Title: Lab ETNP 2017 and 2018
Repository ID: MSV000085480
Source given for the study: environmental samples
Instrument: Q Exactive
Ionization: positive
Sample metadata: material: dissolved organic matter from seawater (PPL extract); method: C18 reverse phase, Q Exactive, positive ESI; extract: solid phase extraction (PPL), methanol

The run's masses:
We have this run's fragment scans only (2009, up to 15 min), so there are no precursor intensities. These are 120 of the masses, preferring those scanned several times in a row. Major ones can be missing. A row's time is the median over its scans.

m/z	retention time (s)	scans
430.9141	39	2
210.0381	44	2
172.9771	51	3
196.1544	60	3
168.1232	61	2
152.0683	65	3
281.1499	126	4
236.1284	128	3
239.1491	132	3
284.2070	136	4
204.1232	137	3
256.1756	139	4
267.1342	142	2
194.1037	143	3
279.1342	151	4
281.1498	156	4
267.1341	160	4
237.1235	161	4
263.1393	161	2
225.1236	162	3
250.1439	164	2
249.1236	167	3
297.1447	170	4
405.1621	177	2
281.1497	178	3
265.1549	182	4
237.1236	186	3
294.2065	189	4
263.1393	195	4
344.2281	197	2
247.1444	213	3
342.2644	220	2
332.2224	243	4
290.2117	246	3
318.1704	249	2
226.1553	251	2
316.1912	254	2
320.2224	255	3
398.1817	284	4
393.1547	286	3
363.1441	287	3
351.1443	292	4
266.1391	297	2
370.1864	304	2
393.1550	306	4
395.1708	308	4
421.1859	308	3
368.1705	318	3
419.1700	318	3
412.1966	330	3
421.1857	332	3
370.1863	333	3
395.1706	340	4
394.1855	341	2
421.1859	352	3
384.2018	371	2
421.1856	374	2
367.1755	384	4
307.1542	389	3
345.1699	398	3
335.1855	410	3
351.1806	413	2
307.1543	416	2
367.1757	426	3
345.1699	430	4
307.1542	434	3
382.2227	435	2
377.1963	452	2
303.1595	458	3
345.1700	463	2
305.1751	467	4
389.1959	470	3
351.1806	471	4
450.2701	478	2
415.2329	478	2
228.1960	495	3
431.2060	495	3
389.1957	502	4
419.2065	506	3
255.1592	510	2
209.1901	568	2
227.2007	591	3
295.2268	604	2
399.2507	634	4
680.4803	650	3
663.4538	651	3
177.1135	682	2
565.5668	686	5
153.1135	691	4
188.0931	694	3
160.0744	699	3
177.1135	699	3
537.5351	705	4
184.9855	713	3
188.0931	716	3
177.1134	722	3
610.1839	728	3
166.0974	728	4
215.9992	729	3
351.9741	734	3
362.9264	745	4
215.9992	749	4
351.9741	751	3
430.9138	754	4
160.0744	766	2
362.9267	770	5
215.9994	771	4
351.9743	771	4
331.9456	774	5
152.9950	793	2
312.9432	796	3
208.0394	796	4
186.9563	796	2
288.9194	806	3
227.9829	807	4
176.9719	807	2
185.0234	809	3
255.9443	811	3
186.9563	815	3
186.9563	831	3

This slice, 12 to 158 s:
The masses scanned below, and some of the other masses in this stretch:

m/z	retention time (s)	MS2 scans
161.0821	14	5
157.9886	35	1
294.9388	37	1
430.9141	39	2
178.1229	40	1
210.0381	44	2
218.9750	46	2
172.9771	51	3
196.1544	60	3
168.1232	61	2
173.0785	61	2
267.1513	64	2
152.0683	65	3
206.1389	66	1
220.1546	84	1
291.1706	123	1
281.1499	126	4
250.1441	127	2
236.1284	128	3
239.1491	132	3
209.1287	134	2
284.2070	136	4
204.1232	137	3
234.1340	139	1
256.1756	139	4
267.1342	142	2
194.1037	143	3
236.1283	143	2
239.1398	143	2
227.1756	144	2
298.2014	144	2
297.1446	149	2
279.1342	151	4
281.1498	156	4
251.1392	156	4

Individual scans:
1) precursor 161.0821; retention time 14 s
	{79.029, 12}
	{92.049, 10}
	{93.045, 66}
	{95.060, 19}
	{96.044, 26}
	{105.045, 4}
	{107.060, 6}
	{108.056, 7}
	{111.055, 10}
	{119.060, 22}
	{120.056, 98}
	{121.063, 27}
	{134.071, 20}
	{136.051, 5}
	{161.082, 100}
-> Ion formula C8H9N4+; adduct and structure open.
Annotated peaks:
  161.082 = precursor
  134.071 = C7H8N3+ loss of HCN
  121.063 = C6H7N3+•
  120.056 = C6H6N3+ loss of C2H3N
  119.060 = C7H7N2+ loss of CH2N2
  108.056 = C5H6N3+ loss of C3H3N
  107.060 = C6H7N2+ loss of C2H2N2
  105.045 = C6H5N2+ loss of C2H4N2
  95.060 = C5H7N2+ loss of C3H2N2
  93.045 = C5H5N2+ loss of C3H4N2
  92.049 = C6H6N+ loss of C2H3N3
  79.029 = C4H3N2+ loss of C4H6N2

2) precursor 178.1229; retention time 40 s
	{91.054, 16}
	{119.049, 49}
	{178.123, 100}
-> Ion formula C11H16NO+; adduct and structure open.
Annotated peaks:
  178.123 = precursor
  119.049 = C8H7O+ loss of C3H9N
  91.054 = C7H7+ loss of C4H9NO

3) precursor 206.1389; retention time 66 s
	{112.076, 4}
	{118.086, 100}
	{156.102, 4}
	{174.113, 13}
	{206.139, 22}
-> Ion formula C9H20NO4+; adduct and structure open.
Annotated peaks:
  206.139 = precursor
  174.113 = C8H16NO3+ loss of CH4O
  156.102 = C8H14NO2+
  118.086 = C5H12NO2+ loss of C4H8O2
  112.076 = C6H10NO+

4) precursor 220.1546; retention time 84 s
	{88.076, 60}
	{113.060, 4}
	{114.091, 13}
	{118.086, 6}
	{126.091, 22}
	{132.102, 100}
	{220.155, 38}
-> Ion formula C10H22NO4+; adduct and structure open.
Annotated peaks:
  220.155 = precursor
  132.102 = C6H14NO2+ loss of C4H8O2
  126.091 = C7H12NO+
  118.086 = C5H12NO2+
  114.091 = C6H12NO+
  113.060 = C6H9O2+
  88.076 = C4H10NO+

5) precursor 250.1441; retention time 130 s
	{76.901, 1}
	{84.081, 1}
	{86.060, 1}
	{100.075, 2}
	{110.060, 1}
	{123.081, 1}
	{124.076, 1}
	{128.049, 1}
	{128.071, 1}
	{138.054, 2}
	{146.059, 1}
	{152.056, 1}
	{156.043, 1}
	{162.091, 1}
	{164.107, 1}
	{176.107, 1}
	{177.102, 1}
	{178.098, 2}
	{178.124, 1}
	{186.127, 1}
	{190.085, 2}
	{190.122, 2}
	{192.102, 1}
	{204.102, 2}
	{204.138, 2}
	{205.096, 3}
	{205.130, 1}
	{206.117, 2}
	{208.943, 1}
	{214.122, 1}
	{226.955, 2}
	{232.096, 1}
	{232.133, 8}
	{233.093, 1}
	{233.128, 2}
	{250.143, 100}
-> Ion formula C14H20NO3+; adduct and structure open.
Annotated peaks:
  250.143 = precursor
  232.133 = C14H18NO2+ loss of H2O
  214.122 = C14H16NO+ loss of 2 H2O
  206.117 = C12H16NO2+ loss of C2H4O
  204.138 = C13H18NO+ loss of CH2O2
  204.102 = C12H14NO2+ loss of C2H6O
  192.102 = C11H14NO2+ loss of C3H6O
  186.127 = C13H16N+ loss of CH2O2 + H2O
  176.107 = C11H14NO+ loss of C3H6O2
  164.107 = C10H14NO+ loss of C4H6O2
  162.091 = C10H12NO+ loss of C4H8O2
  146.059 = C9H8NO+
  138.054 = C7H8NO2+
  128.071 = C6H10NO2+
  128.049 = C9H6N+
  124.076 = C7H10NO+
  123.081 = C8H11O+
  110.060 = C6H8NO+
  100.075 = C5H10NO+
  86.060 = C4H8NO+
  84.081 = C5H10N+

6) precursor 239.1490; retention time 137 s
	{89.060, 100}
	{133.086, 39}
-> Ion formula C10H23O6+; adduct and structure open. May be an in-source fragment.
Annotated peaks:
  133.086 = C6H13O3+
  89.060 = C4H9O2+

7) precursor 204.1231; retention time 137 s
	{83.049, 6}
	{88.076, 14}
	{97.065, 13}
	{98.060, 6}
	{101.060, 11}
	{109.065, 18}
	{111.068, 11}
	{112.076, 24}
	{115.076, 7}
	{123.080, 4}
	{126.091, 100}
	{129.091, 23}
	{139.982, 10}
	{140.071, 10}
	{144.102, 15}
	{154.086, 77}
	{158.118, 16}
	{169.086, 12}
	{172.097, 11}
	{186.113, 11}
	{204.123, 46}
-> Ion formula C9H18NO4+; adduct and structure open.
Annotated peaks:
  204.123 = precursor
  186.113 = C9H16NO3+ loss of H2O
  172.097 = C8H14NO3+ loss of CH4O
  169.086 = C9H13O3+ loss of H2O + NH3
  158.118 = C8H16NO2+ loss of CH2O2
  154.086 = C8H12NO2+
  144.102 = C7H14NO2+ loss of C2H4O2
  140.071 = C7H10NO2+
  129.091 = C7H13O2+ loss of C2H5NO2
  126.091 = C7H12NO+ loss of C2H6O3
  123.080 = C8H11O+
  115.076 = C6H11O2+ loss of C3H7NO2
  112.076 = C6H10NO+ loss of C3H8O3
  109.065 = C7H9O+
  101.060 = C5H9O2+
  98.060 = C5H8NO+
  97.065 = C6H9O+
  88.076 = C4H10NO+
  83.049 = C5H7O+

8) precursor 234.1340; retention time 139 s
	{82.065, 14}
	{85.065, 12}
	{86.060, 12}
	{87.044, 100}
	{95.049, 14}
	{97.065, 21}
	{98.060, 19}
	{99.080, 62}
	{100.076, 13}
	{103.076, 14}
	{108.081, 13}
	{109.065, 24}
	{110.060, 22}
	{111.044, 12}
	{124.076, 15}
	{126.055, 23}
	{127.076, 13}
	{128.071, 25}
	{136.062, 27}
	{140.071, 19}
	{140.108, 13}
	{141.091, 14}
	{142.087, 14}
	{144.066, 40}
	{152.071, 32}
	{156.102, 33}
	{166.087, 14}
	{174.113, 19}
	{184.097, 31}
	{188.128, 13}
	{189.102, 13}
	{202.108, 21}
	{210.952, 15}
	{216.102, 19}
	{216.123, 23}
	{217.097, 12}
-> Ion C10H20NO5+, likely [M+H]+ of C10H19NO5; structure open.
Annotated peaks:
  216.123 = C10H18NO4+ loss of H2O
  202.108 = C9H16NO4+ loss of CH4O
  188.128 = C9H18NO3+ loss of CH2O2
  184.097 = C9H14NO3+
  174.113 = C8H16NO3+ loss of C2H4O2
  166.087 = C9H12NO2+
  156.102 = C8H14NO2+ loss of C2H6O3
  152.071 = C8H10NO2+
  144.066 = C6H10NO3+ loss of C4H10O2
  142.087 = C7H12NO2+ loss of C3H8O3
  141.091 = C8H13O2+ loss of C2H7NO3
  140.108 = C8H14NO+ loss of C2H6O4
  140.071 = C7H10NO2+
  128.071 = C6H10NO2+
  127.076 = C7H11O2+
  126.055 = C6H8NO2+
  124.076 = C7H10NO+
  111.044 = C6H7O2+
  110.060 = C6H8NO+
  109.065 = C7H9O+
  108.081 = C7H10N+
  103.076 = C5H11O2+
  100.076 = C5H10NO+
  99.080 = C6H11O+
  98.060 = C5H8NO+
  97.065 = C6H9O+
  95.049 = C6H7O+
  87.044 = C4H7O2+
  86.060 = C4H8NO+
  85.065 = C5H9O+
  82.065 = C5H8N+

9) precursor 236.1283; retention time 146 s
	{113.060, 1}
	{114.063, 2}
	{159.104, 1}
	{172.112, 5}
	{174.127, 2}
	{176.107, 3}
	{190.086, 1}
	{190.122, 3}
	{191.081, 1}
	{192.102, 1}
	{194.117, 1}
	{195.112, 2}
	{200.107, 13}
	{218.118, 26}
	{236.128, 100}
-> Ion formula C13H18NO3+; adduct and structure open.
Annotated peaks:
  236.128 = precursor
  218.118 = C13H16NO2+ loss of H2O
  200.107 = C13H14NO+ loss of 2 H2O
  194.117 = C11H16NO2+ loss of C2H2O
  192.102 = C11H14NO2+ loss of C2H4O
  190.122 = C12H16NO+ loss of CH2O2
  190.086 = C11H12NO2+ loss of C2H6O
  176.107 = C11H14NO+ loss of C2H4O2
  174.127 = C12H16N+ loss of CH2O3
  172.112 = C12H14N+ loss of CH2O2 + H2O
  113.060 = C6H9O2+

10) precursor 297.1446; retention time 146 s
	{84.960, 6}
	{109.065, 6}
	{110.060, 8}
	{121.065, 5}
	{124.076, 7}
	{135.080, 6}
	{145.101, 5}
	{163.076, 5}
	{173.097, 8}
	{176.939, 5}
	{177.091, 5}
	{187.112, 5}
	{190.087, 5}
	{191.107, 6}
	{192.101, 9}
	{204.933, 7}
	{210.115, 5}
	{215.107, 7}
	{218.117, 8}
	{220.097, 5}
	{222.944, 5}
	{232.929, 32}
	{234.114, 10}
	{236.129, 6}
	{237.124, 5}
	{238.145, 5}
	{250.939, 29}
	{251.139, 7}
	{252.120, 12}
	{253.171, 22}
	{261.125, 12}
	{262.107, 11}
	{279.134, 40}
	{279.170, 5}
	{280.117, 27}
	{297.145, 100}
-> Ion formula C14H21N2O5+; adduct and structure open.
Annotated peaks:
  297.145 = precursor
  279.134 = C14H19N2O4+ loss of H2O
  262.107 = C14H16NO4+ loss of H2O + NH3
  251.139 = C13H19N2O3+ loss of CH2O2
  238.145 = C13H20NO3+ loss of CHNO2
  237.124 = C12H17N2O3+ loss of C2H4O2
  236.129 = C13H18NO3+ loss of CH3NO2
  220.097 = C12H14NO3+ loss of C2H7NO2
  218.117 = C13H16NO2+ loss of CH5NO3
  192.101 = C11H14NO2+
  191.107 = C12H15O2+
  190.087 = C11H12NO2+
  187.112 = C13H15O+
  177.091 = C11H13O2+
  173.097 = C12H13O+
  163.076 = C10H11O2+
  145.101 = C11H13+
  135.080 = C9H11O+
  124.076 = C7H10NO+
  121.065 = C8H9O+
  110.060 = C6H8NO+
  109.065 = C7H9O+

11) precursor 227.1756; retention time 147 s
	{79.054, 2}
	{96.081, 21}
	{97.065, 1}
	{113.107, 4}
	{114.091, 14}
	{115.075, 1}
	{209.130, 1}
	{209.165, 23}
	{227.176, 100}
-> Ion formula C12H23N2O2+; adduct and structure open.
Annotated peaks:
  227.176 = precursor
  209.165 = C12H21N2O+ loss of H2O
  115.075 = C6H11O2+
  114.091 = C6H12NO+
  113.107 = C6H13N2+
  97.065 = C6H9O+
  96.081 = C6H10N+
  79.054 = C6H7+

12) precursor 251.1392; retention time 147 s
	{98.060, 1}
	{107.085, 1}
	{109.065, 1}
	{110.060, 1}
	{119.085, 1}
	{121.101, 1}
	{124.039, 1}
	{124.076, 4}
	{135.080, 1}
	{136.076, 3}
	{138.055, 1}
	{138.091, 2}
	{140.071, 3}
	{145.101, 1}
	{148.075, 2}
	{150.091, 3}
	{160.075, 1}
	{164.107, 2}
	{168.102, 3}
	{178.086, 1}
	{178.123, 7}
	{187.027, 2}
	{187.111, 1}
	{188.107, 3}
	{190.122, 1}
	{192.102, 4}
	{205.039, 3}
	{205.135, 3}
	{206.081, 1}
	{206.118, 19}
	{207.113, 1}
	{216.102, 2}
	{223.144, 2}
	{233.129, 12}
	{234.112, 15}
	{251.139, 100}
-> Ion formula C13H19N2O3+; adduct and structure open.
Annotated peaks:
  251.139 = precursor
  234.112 = C13H16NO3+ loss of NH3
  233.129 = C13H17N2O2+ loss of H2O
  223.144 = C12H19N2O2+ loss of CO
  216.102 = C13H14NO2+ loss of H2O + NH3
  207.113 = C11H15N2O2+ loss of C2H4O
  206.118 = C12H16NO2+ loss of CH3NO
  206.081 = C11H12NO3+ loss of C2H7N
  192.102 = C11H14NO2+ loss of C2H5NO
  190.122 = C12H16NO+ loss of CH3NO2
  188.107 = C12H14NO+ loss of CH5NO2
  178.123 = C11H16NO+ loss of C2H3NO2
  178.086 = C10H12NO2+ loss of C3H7NO
  168.102 = C9H14NO2+ loss of C4H5NO
  164.107 = C10H14NO+ loss of C3H5NO2
  160.075 = C10H10NO+ loss of C3H9NO2
  150.091 = C9H12NO+
  148.075 = C9H10NO+
  145.101 = C11H13+
  140.071 = C7H10NO2+
  138.091 = C8H12NO+
  138.055 = C7H8NO2+
  136.076 = C8H10NO+
  135.080 = C9H11O+
  124.076 = C7H10NO+
  124.039 = C6H6NO2+
  121.101 = C9H13+
  119.085 = C9H11+
  110.060 = C6H8NO+
  109.065 = C7H9O+
  107.085 = C8H11+
  98.060 = C5H8NO+

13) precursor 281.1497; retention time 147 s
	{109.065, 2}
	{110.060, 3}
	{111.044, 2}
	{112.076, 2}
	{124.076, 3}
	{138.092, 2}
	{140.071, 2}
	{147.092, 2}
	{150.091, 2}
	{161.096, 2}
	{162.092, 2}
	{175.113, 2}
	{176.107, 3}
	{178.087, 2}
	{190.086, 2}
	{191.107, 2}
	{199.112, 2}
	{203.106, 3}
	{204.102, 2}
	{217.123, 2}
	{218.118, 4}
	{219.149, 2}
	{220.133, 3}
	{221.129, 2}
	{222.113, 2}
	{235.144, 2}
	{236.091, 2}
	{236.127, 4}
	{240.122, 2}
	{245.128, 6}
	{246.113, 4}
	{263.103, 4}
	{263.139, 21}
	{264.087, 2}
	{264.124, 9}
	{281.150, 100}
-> Ion formula C14H21N2O4+; adduct and structure open.
Annotated peaks:
  281.150 = precursor
  263.139 = C14H19N2O3+ loss of H2O
  246.113 = C14H16NO3+ loss of H2O + NH3
  245.128 = C14H17N2O2+ loss of 2 H2O
  236.091 = C12H14NO4+ loss of C2H7N
  235.144 = C13H19N2O2+ loss of CH2O2
  222.113 = C12H16NO3+ loss of C2H5NO
  221.129 = C12H17N2O2+ loss of C2H4O2
  220.133 = C13H18NO2+ loss of CH3NO2
  219.149 = C13H19N2O+ loss of CH2O3
  218.118 = C13H16NO2+ loss of CH5NO2
  204.102 = C12H14NO2+ loss of C2H7NO2
  203.106 = C13H15O2+ loss of CH6N2O2
  191.107 = C12H15O2+ loss of C2H6N2O2
  190.086 = C11H12NO2+ loss of C3H9NO2
  178.087 = C10H12NO2+
  176.107 = C11H14NO+
  175.113 = C12H15O+
  162.092 = C10H12NO+
  161.096 = C11H13O+
  150.091 = C9H12NO+
  147.092 = C9H11N2+
  140.071 = C7H10NO2+
  138.092 = C8H12NO+
  124.076 = C7H10NO+
  112.076 = C6H10NO+
  111.044 = C6H7O2+
  110.060 = C6H8NO+
  109.065 = C7H9O+

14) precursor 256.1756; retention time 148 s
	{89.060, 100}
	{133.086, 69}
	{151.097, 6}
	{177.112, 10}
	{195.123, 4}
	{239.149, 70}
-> Best structure, with high confidence: pentaethylene glycol, OCCOCCOCCOCCOCCO (C10H22O6, [M+NH4]+).
Chance of each structure for C10H22O6 [M+NH4]+:
  pentaethylene glycol, OCCOCCOCCOCCOCCO: 91%
  other: 9%
Annotated peaks:
  239.149 = C10H23O6+ loss of NH3
  195.123 = C8H19O5+ (piece *OCCOCCOCCOCCO)
  177.112 = C8H17O4+ (piece *CCOCCOCCOCCO)
  151.097 = C6H15O4+ (piece *OCCOCCOCCO)
  133.086 = C6H13O3+ (piece *CCOCCOCCO)
  89.060 = C4H9O2+ (piece *CCOCCO)

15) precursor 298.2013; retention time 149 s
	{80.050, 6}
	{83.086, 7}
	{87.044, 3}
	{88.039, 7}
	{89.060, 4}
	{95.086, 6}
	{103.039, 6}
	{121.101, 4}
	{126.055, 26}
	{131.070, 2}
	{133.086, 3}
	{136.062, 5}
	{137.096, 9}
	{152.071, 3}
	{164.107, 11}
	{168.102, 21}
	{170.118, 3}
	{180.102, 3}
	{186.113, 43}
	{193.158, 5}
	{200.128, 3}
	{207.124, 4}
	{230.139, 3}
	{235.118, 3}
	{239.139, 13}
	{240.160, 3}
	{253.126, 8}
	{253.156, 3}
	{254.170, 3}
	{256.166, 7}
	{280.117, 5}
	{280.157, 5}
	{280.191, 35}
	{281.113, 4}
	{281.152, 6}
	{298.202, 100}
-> Ion formula C16H28NO4+; adduct and structure open.
Annotated peaks:
  298.202 = precursor
  280.191 = C16H26NO3+ loss of H2O
  240.160 = C13H22NO3+ loss of C3H6O
  230.139 = C11H20NO4+ loss of C5H8
  200.128 = C10H18NO3+ loss of C6H10O
  193.158 = C13H21O+
  186.113 = C9H16NO3+
  180.102 = C10H14NO2+
  170.118 = C9H16NO2+
  168.102 = C9H14NO2+
  164.107 = C10H14NO+
  152.071 = C8H10NO2+
  137.096 = C9H13O+
  131.070 = C6H11O3+
  126.055 = C6H8NO2+
  121.101 = C9H13+
  103.039 = C4H7O3+
  95.086 = C7H11+
  88.039 = C3H6NO2+
  87.044 = C4H7O2+
  83.086 = C6H11+
  80.050 = C5H6N+

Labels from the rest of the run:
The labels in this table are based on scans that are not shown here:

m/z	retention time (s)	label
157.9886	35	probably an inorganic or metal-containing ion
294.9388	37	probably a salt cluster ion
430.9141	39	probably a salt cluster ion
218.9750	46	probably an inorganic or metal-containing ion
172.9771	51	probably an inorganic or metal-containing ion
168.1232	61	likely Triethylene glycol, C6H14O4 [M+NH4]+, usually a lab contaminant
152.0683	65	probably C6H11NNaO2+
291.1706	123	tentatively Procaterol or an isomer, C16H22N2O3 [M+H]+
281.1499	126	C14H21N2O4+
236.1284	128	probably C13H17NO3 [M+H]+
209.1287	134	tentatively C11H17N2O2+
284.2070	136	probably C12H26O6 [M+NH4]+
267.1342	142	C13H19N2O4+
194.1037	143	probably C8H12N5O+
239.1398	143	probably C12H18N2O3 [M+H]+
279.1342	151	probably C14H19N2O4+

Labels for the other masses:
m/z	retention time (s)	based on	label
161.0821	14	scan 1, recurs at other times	C8H9N4+ (perhaps background, or a peak's tail)
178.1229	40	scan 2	C11H16NO+
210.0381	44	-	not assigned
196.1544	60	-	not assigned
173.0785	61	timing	probably [M+Na]+ of the molecule that gives 168.1232 (likely Triethylene glycol), usually a lab contaminant
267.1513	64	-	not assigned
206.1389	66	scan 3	C9H20NO4+
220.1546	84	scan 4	C10H22NO4+
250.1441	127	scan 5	C14H20NO3+
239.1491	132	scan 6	C10H23O6+
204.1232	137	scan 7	C9H18NO4+
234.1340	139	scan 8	probably C10H19NO5 [M+H]+
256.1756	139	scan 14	pentaethylene glycol, C10H22O6 [M+NH4]+, usually a lab contaminant
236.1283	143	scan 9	C13H18NO3+
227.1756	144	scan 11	C12H23N2O2+
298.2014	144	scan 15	C16H28NO4+
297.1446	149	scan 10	C14H21N2O5+
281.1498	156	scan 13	C14H21N2O4+
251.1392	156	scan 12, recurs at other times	C13H19N2O3+ (perhaps background, or a peak's tail)

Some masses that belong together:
- At 61 s, 2 masses probably come from one molecule, likely Triethylene glycol (C6H14O4), usually a lab contaminant: 168.1232 [M+NH4]+ and 173.0785 [M+Na]+.